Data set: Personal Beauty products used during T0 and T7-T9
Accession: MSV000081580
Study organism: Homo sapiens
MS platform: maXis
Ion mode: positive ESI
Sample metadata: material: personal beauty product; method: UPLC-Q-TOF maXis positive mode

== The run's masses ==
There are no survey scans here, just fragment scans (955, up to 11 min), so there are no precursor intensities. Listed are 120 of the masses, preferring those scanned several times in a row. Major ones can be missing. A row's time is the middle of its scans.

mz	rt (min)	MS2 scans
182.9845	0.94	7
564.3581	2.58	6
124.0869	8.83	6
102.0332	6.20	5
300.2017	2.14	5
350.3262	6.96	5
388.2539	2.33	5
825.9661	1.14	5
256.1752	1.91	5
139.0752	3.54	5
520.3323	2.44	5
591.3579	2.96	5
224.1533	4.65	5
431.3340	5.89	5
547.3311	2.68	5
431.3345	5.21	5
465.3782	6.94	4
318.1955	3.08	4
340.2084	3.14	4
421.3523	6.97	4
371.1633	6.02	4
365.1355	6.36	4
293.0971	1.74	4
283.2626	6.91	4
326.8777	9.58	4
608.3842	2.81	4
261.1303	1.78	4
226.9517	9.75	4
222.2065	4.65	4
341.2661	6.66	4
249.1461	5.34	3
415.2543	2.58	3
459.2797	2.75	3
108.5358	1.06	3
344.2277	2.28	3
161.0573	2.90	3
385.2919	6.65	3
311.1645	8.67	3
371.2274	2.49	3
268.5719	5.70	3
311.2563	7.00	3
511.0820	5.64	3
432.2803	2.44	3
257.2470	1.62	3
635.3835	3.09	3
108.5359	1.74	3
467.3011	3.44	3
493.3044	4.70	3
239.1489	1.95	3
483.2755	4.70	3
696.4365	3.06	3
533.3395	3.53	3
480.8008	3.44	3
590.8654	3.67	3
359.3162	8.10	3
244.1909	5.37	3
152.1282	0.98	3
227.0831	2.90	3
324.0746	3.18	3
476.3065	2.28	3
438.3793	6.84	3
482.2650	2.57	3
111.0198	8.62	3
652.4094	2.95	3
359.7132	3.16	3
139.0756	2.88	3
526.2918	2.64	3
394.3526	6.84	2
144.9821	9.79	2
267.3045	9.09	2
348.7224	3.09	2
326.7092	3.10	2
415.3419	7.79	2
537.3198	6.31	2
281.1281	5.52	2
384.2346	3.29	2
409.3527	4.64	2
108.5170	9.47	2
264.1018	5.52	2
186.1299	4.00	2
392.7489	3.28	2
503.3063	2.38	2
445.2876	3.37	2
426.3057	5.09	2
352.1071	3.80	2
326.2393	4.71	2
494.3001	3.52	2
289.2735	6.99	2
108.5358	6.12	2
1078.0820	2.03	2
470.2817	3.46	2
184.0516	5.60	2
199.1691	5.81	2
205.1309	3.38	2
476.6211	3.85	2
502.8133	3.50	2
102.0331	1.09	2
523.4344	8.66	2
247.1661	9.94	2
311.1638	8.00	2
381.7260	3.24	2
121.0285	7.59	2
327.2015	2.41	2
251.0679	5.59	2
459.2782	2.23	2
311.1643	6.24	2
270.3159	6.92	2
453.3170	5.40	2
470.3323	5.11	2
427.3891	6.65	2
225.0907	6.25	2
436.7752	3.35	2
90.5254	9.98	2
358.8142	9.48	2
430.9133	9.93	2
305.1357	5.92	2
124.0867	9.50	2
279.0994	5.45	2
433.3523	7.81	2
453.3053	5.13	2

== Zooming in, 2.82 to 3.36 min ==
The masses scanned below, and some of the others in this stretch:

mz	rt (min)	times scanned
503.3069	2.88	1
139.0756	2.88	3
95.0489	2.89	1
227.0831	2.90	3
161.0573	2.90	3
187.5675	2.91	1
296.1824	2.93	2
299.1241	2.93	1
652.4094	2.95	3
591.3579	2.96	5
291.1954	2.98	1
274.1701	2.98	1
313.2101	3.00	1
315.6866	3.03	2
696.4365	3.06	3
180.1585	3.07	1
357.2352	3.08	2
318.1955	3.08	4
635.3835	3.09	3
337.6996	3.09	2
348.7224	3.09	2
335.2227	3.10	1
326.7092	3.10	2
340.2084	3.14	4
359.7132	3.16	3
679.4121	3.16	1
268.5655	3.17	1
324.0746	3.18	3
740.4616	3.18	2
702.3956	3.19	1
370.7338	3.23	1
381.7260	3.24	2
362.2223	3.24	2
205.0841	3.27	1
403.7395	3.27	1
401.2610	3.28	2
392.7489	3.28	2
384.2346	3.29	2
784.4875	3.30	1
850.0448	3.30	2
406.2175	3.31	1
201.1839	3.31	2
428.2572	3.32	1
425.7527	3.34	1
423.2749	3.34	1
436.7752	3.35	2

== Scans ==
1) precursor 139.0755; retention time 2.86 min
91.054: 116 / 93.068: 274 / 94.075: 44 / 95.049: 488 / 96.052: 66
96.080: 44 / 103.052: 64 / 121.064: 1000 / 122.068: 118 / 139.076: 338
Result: Ion C8H11O2+, likely [M+H]+ of C8H10O2; structure open. This scan alone may not settle the call. (p = 0.80).
Annotated peaks:
91.054 C7H7+ (loss of CH4O2)
95.049 C6H7O+ (loss of C2H4O)
121.064 C8H9O+ (loss of H2O)
139.076 C8H11O2+ precursor
Structure candidates for C8H10O2 [M+H]+, most likely first:
Anisyl alcohol, COc1ccc(CO)cc1 0.10
something else 0.90

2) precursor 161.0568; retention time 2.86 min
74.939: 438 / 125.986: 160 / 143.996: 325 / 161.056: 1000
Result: Elutes with scan 1, and together they fit one molecule, C8H10O2, as [M+H]+ there and [M+Na]+ here. So this ion is probably C8H10NaO2+.

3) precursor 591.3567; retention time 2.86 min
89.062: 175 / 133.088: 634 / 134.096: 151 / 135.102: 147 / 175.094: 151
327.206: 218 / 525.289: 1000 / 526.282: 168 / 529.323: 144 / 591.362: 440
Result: Best ion formula, uncertain: C26H55O14+. This scan alone may not settle the call. Some main peaks are unassigned, so the spectrum may be mixed.

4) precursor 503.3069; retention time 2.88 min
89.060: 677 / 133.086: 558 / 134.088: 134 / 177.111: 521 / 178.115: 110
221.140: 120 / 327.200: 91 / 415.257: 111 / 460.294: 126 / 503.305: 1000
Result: Composition C22H47O12+; not identified further. May be an in-source fragment. (p = 0.99).
Annotated peaks:
89.060 C4H9O2+
133.086 C6H13O3+
177.111 C8H17O4+
221.140 C10H21O5+
327.200 C14H31O8+
415.257 C18H39O10+ (loss of C4H8O2)
503.305 C22H47O12+ precursor

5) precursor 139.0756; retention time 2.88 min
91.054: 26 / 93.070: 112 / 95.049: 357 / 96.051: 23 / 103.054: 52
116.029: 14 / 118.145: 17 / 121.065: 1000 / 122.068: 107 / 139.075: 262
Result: Ion C8H11O2+, likely [M+H]+ of C8H10O2; structure open. (p = 0.97).
Annotated peaks:
93.070 C7H9+ (loss of CH2O2)
95.049 C6H7O+ (loss of C2H4O)
103.054 C8H7+ (loss of 2 H2O)
121.065 C8H9O+ (loss of H2O)
139.075 C8H11O2+ precursor

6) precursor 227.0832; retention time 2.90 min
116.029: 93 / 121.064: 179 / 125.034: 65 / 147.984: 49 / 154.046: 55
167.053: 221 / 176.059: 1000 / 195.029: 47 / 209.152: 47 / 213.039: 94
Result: Ranked ion formulas (unconfirmed): C13H11N2O2+ 0.19.

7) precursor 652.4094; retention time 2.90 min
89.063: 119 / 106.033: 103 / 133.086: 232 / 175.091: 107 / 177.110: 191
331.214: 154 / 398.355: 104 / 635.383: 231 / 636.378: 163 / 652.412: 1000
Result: Best ion formula, uncertain: C28H62NO15+.

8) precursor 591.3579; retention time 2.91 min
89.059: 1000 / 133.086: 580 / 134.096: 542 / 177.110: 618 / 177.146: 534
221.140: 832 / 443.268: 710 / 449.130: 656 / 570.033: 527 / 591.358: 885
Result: [M+H]+ of C26H54O14, probably HO-PEG13-OH, OCCOCCOCCOCCOCCOCCOCCOCCOCCOCCOCCOCCOCCO. Some main peaks are unassigned, so the spectrum may be mixed.

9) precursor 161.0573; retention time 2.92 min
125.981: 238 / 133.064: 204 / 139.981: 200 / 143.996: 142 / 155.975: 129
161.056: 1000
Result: Elutes with scan 1, and the two masses fit one molecule, C8H10O2, as [M+H]+ there and [M+Na]+ here. So this ion is probably C8H10NaO2+.

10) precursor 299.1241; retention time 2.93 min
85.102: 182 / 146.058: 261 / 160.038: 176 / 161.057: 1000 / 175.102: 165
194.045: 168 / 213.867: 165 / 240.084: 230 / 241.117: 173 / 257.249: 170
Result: Comes out with scan 1, and together they fit one molecule, C8H10O2, as [M+H]+ there and [2M+Na]+ here. Without that clue: Fragments with one fitting formula: 85.102 C6H13+. Ranked ion formulas (unconfirmed): C13H19N2O6+ 0.12.

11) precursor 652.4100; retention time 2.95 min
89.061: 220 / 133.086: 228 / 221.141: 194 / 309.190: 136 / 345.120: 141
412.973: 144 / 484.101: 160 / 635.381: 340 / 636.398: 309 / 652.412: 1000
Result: Best ion formula, uncertain: C28H62NO15+.

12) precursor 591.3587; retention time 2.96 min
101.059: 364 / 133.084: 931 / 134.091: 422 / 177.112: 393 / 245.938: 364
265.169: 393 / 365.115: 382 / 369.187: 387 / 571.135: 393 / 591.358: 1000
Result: Best ion formula, uncertain: C26H55O14+. This scan alone may not settle the call. Some main peaks are unassigned, so the spectrum may be mixed.

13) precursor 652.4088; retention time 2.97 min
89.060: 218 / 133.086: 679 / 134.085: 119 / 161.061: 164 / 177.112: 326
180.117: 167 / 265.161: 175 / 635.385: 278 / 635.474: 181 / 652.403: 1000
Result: Losses from the precursor: NH3 to 635.385. Fragments with one fitting formula: 89.060 C4H9O2+.

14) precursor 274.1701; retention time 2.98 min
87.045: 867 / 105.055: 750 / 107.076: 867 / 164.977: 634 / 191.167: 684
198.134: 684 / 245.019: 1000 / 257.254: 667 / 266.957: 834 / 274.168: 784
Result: Unassigned.

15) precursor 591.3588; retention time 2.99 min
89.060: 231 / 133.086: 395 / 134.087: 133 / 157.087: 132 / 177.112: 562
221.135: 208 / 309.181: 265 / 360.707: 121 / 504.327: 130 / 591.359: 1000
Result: [M+H]+ of C26H54O14, probably HO-PEG13-OH, OCCOCCOCCOCCOCCOCCOCCOCCOCCOCCOCCOCCOCCO.

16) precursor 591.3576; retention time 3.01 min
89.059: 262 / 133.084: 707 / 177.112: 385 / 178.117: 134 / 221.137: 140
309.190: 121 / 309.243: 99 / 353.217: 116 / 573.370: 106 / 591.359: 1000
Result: [M+H]+ of C26H54O14, probably HO-PEG13-OH, OCCOCCOCCOCCOCCOCCOCCOCCOCCOCCOCCOCCOCCO. (p = 0.85). Class: Organooxygen compounds.
Annotated peaks:
89.059 C4H9O2+ from *CCOCCO
133.084 C6H13O3+ from *CCOCCOCCO
177.112 C8H17O4+ from *CCOCCOCCOCCO
221.137 C10H21O5+ from *CCOCCOCCOCCOCCO
309.190 C14H29O7+ from *CCOCCOCCOCCOCCOCCOCCO
309.243 C19H33O3+
353.217 C16H33O8+ from *CCOCCOCCOCCOCCOCCOCCOCCO
591.359 C26H55O14+ precursor
Structure candidates for C26H54O14 [M+H]+, most likely first:
HO-PEG13-OH, OCCOCCOCCOCCOCCOCCOCCOCCOCCOCCOCCOCCOCCO 0.85
something else 0.15

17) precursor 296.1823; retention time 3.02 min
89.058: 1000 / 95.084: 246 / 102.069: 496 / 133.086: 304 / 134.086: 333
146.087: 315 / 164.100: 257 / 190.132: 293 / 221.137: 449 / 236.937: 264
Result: Best ion formula, uncertain: C14H27NNaO4+. Another ion of the same compound would help confirm this. Some main peaks are unassigned, so the spectrum may be mixed.

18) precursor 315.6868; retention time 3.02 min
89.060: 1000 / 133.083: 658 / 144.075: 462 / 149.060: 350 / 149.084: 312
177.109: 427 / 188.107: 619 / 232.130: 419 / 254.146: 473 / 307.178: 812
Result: Fragments with one fitting formula: 89.060 C4H9O2+.

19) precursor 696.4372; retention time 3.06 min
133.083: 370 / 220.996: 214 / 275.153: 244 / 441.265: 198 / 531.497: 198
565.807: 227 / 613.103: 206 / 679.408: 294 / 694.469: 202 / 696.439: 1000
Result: Best ion formula, uncertain: C30H66NO16+. This scan alone may not settle the call.

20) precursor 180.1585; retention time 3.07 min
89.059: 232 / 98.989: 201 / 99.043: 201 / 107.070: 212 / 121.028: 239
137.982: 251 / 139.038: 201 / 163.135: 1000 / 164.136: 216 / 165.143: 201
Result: Best ion formula, uncertain: C8H22NO3+. This scan alone may not settle the call. Some main peaks are unassigned, so the spectrum may be mixed.

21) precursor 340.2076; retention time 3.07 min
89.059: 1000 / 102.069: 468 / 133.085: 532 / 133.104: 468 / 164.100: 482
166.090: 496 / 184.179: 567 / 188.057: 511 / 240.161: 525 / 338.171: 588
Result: Fragments with one fitting formula: 89.059 C4H9O2+.

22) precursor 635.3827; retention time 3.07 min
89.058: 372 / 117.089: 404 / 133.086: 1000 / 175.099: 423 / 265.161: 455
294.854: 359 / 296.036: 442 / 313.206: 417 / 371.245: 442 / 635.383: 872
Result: Best ion formula, uncertain: C28H59O15+. This scan alone may not settle the call.

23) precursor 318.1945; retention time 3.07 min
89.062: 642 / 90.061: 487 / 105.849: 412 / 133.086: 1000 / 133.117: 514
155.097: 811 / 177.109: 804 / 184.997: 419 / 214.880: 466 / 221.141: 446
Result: Unknown.

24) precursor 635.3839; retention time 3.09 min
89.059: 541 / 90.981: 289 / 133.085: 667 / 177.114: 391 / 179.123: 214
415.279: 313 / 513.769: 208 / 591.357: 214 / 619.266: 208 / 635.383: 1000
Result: Best ion formula, uncertain: C28H59O15+. This scan alone may not settle the call. Some main peaks are unassigned, so the spectrum may be mixed.

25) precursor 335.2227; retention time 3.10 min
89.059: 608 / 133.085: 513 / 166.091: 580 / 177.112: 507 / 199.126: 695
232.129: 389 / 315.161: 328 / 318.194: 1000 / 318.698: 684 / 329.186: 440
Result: Best ion formula, uncertain: C20H31O4+. The call may need more than this one scan. Some main peaks are unassigned, so the spectrum may be mixed.

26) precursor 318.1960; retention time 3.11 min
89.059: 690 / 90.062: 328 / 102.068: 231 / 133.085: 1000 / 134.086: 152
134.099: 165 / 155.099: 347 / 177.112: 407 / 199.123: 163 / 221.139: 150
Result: Fragments with one fitting formula: 89.059 C4H9O2+.

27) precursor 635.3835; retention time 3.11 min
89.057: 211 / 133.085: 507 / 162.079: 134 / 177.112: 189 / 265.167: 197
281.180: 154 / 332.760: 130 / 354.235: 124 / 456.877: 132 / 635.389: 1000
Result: Best ion formula, uncertain: C28H59O15+. This scan alone may not settle the call.

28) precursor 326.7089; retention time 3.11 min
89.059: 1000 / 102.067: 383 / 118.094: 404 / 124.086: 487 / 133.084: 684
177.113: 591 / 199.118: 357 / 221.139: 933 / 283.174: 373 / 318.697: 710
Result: Fragments with one fitting formula: 89.059 C4H9O2+.

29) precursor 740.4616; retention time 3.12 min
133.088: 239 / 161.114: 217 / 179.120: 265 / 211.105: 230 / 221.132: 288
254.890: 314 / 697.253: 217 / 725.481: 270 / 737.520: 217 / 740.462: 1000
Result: Best ion formula, uncertain: C32H70NO17+. This scan alone may not settle the call. Some main peaks are unassigned, so the spectrum may be mixed.

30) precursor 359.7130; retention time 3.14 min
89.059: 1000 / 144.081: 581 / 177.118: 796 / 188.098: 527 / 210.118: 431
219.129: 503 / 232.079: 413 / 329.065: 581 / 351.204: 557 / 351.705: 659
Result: Fragments with one fitting formula: 144.081 C10H10N+, 89.059 C4H9O2+.

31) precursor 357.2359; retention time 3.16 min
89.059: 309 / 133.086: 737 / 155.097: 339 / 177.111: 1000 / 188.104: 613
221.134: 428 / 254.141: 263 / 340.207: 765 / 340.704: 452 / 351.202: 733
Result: Losses from the precursor: NH3 to 340.207. Fragments with one fitting formula: 89.059 C4H9O2+.

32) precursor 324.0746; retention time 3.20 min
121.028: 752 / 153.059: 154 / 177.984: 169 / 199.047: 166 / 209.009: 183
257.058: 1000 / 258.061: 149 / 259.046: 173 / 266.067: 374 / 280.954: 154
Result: Ranked ion formulas (unconfirmed): C11H18NO8S+ 0.13.

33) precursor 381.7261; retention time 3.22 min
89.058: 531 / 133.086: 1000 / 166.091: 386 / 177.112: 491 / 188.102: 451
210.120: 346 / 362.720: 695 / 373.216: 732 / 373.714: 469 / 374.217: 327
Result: Fragments with one fitting formula: 89.058 C4H9O2+.

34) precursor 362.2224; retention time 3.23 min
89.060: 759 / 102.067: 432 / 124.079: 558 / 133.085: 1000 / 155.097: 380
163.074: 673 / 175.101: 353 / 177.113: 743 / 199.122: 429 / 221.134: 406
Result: Fragments with one fitting formula: 89.060 C4H9O2+.

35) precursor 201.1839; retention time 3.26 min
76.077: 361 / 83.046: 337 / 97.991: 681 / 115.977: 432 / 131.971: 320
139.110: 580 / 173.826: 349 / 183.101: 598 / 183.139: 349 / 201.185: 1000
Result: Best ion formula, uncertain: C12H25O2+. This scan alone may not settle the call. Some main peaks are unassigned, so the spectrum may be mixed.

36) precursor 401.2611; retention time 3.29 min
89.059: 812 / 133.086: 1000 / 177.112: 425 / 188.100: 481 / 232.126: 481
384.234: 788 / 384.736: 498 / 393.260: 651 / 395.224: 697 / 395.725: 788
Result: Losses from the precursor: NH3 to 384.234. Fragments with one fitting formula: 89.059 C4H9O2+.

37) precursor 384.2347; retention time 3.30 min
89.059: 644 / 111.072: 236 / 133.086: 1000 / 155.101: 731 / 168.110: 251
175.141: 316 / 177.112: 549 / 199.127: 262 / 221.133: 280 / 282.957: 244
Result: Fragments with one fitting formula: 89.059 C4H9O2+.

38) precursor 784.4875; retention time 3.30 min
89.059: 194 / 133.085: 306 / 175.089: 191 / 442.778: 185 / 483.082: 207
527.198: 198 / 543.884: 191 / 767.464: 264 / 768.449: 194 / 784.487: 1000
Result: Best ion formula, uncertain: C34H74NO18+. This scan alone may not settle the call. Some main peaks are unassigned, so the spectrum may be mixed.

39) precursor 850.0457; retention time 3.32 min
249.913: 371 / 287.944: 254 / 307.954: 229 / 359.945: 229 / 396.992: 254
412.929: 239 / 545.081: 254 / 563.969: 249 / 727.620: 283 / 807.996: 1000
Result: Losses from the precursor: C3H6 to 807.996.

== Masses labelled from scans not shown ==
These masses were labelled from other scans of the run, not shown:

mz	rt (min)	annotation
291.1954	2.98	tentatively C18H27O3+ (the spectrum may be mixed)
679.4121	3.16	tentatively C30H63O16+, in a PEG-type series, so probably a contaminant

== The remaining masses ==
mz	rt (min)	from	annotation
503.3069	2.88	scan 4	C22H47O12+, in a PEG-type series, so probably a contaminant
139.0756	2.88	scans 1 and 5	probably C8H10O2 [M+H]+
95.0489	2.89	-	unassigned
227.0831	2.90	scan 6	unassigned
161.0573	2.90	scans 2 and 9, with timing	probably [M+Na]+ of the molecule that gives 139.0756 (C8H10O2)
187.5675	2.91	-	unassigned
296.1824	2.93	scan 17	tentatively C14H27NNaO4+ (the spectrum may be mixed), in a PEG-type series, so probably a contaminant
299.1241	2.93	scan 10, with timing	probably [2M+Na]+ of the molecule that gives 139.0756 (C8H10O2)
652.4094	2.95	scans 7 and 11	tentatively C28H62NO15+, in a PEG-type series, so probably a contaminant
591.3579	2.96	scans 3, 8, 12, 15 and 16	likely HO-PEG13-OH, C26H54O14 [M+H]+ (the spectrum may be mixed), usually a lab contaminant
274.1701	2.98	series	likely an ethoxylated polymer, one of a series 44.026 Da apart in neutral mass
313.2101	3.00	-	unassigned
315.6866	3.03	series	likely an ethoxylated polymer, one of a series 44.026 Da apart in neutral mass
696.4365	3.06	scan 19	tentatively C30H66NO16+, in a PEG-type series, so probably a contaminant
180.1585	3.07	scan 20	tentatively C8H22NO3+ (the spectrum may be mixed)
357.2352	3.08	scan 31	unassigned
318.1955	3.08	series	likely an ethoxylated polymer, one of a series 44.026 Da apart in neutral mass
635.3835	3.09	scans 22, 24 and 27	tentatively C28H59O15+, in a PEG-type series, so probably a contaminant
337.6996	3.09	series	likely an ethoxylated polymer, one of a series 44.026 Da apart in neutral mass
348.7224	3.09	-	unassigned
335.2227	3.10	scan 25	tentatively C20H31O4+ (the spectrum may be mixed)
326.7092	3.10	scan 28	unassigned
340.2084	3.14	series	likely an ethoxylated polymer, one of a series 44.026 Da apart in neutral mass
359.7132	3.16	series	likely an ethoxylated polymer, one of a series 44.026 Da apart in neutral mass
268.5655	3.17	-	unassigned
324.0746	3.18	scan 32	unassigned
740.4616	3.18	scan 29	tentatively C32H70NO17+ (the spectrum may be mixed), in a PEG-type series, so probably a contaminant
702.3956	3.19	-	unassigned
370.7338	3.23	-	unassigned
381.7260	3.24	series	likely an ethoxylated polymer, one of a series 44.026 Da apart in neutral mass
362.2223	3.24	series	likely an ethoxylated polymer, one of a series 44.026 Da apart in neutral mass
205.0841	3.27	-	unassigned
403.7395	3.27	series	likely an ethoxylated polymer, one of a series 44.026 Da apart in neutral mass
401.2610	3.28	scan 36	unassigned
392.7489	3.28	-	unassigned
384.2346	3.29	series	likely an ethoxylated polymer, one of a series 44.026 Da apart in neutral mass
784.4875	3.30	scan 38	tentatively C34H74NO18+ (the spectrum may be mixed), in a PEG-type series, so probably a contaminant
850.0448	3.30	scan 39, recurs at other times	unassigned (perhaps background, or a peak's tail)
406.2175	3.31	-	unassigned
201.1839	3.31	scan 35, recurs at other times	tentatively C12H25O2+ (the spectrum may be mixed) (perhaps background, or a peak's tail)
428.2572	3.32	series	likely an ethoxylated polymer, one of a series 44.026 Da apart in neutral mass
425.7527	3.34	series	likely an ethoxylated polymer, one of a series 44.026 Da apart in neutral mass
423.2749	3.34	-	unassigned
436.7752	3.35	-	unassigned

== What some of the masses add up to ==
- At 2.88 min, 3 masses probably come from one molecule, C8H10O2: 139.0756 [M+H]+, 161.0573 [M+Na]+ and 299.1241 [2M+Na]+.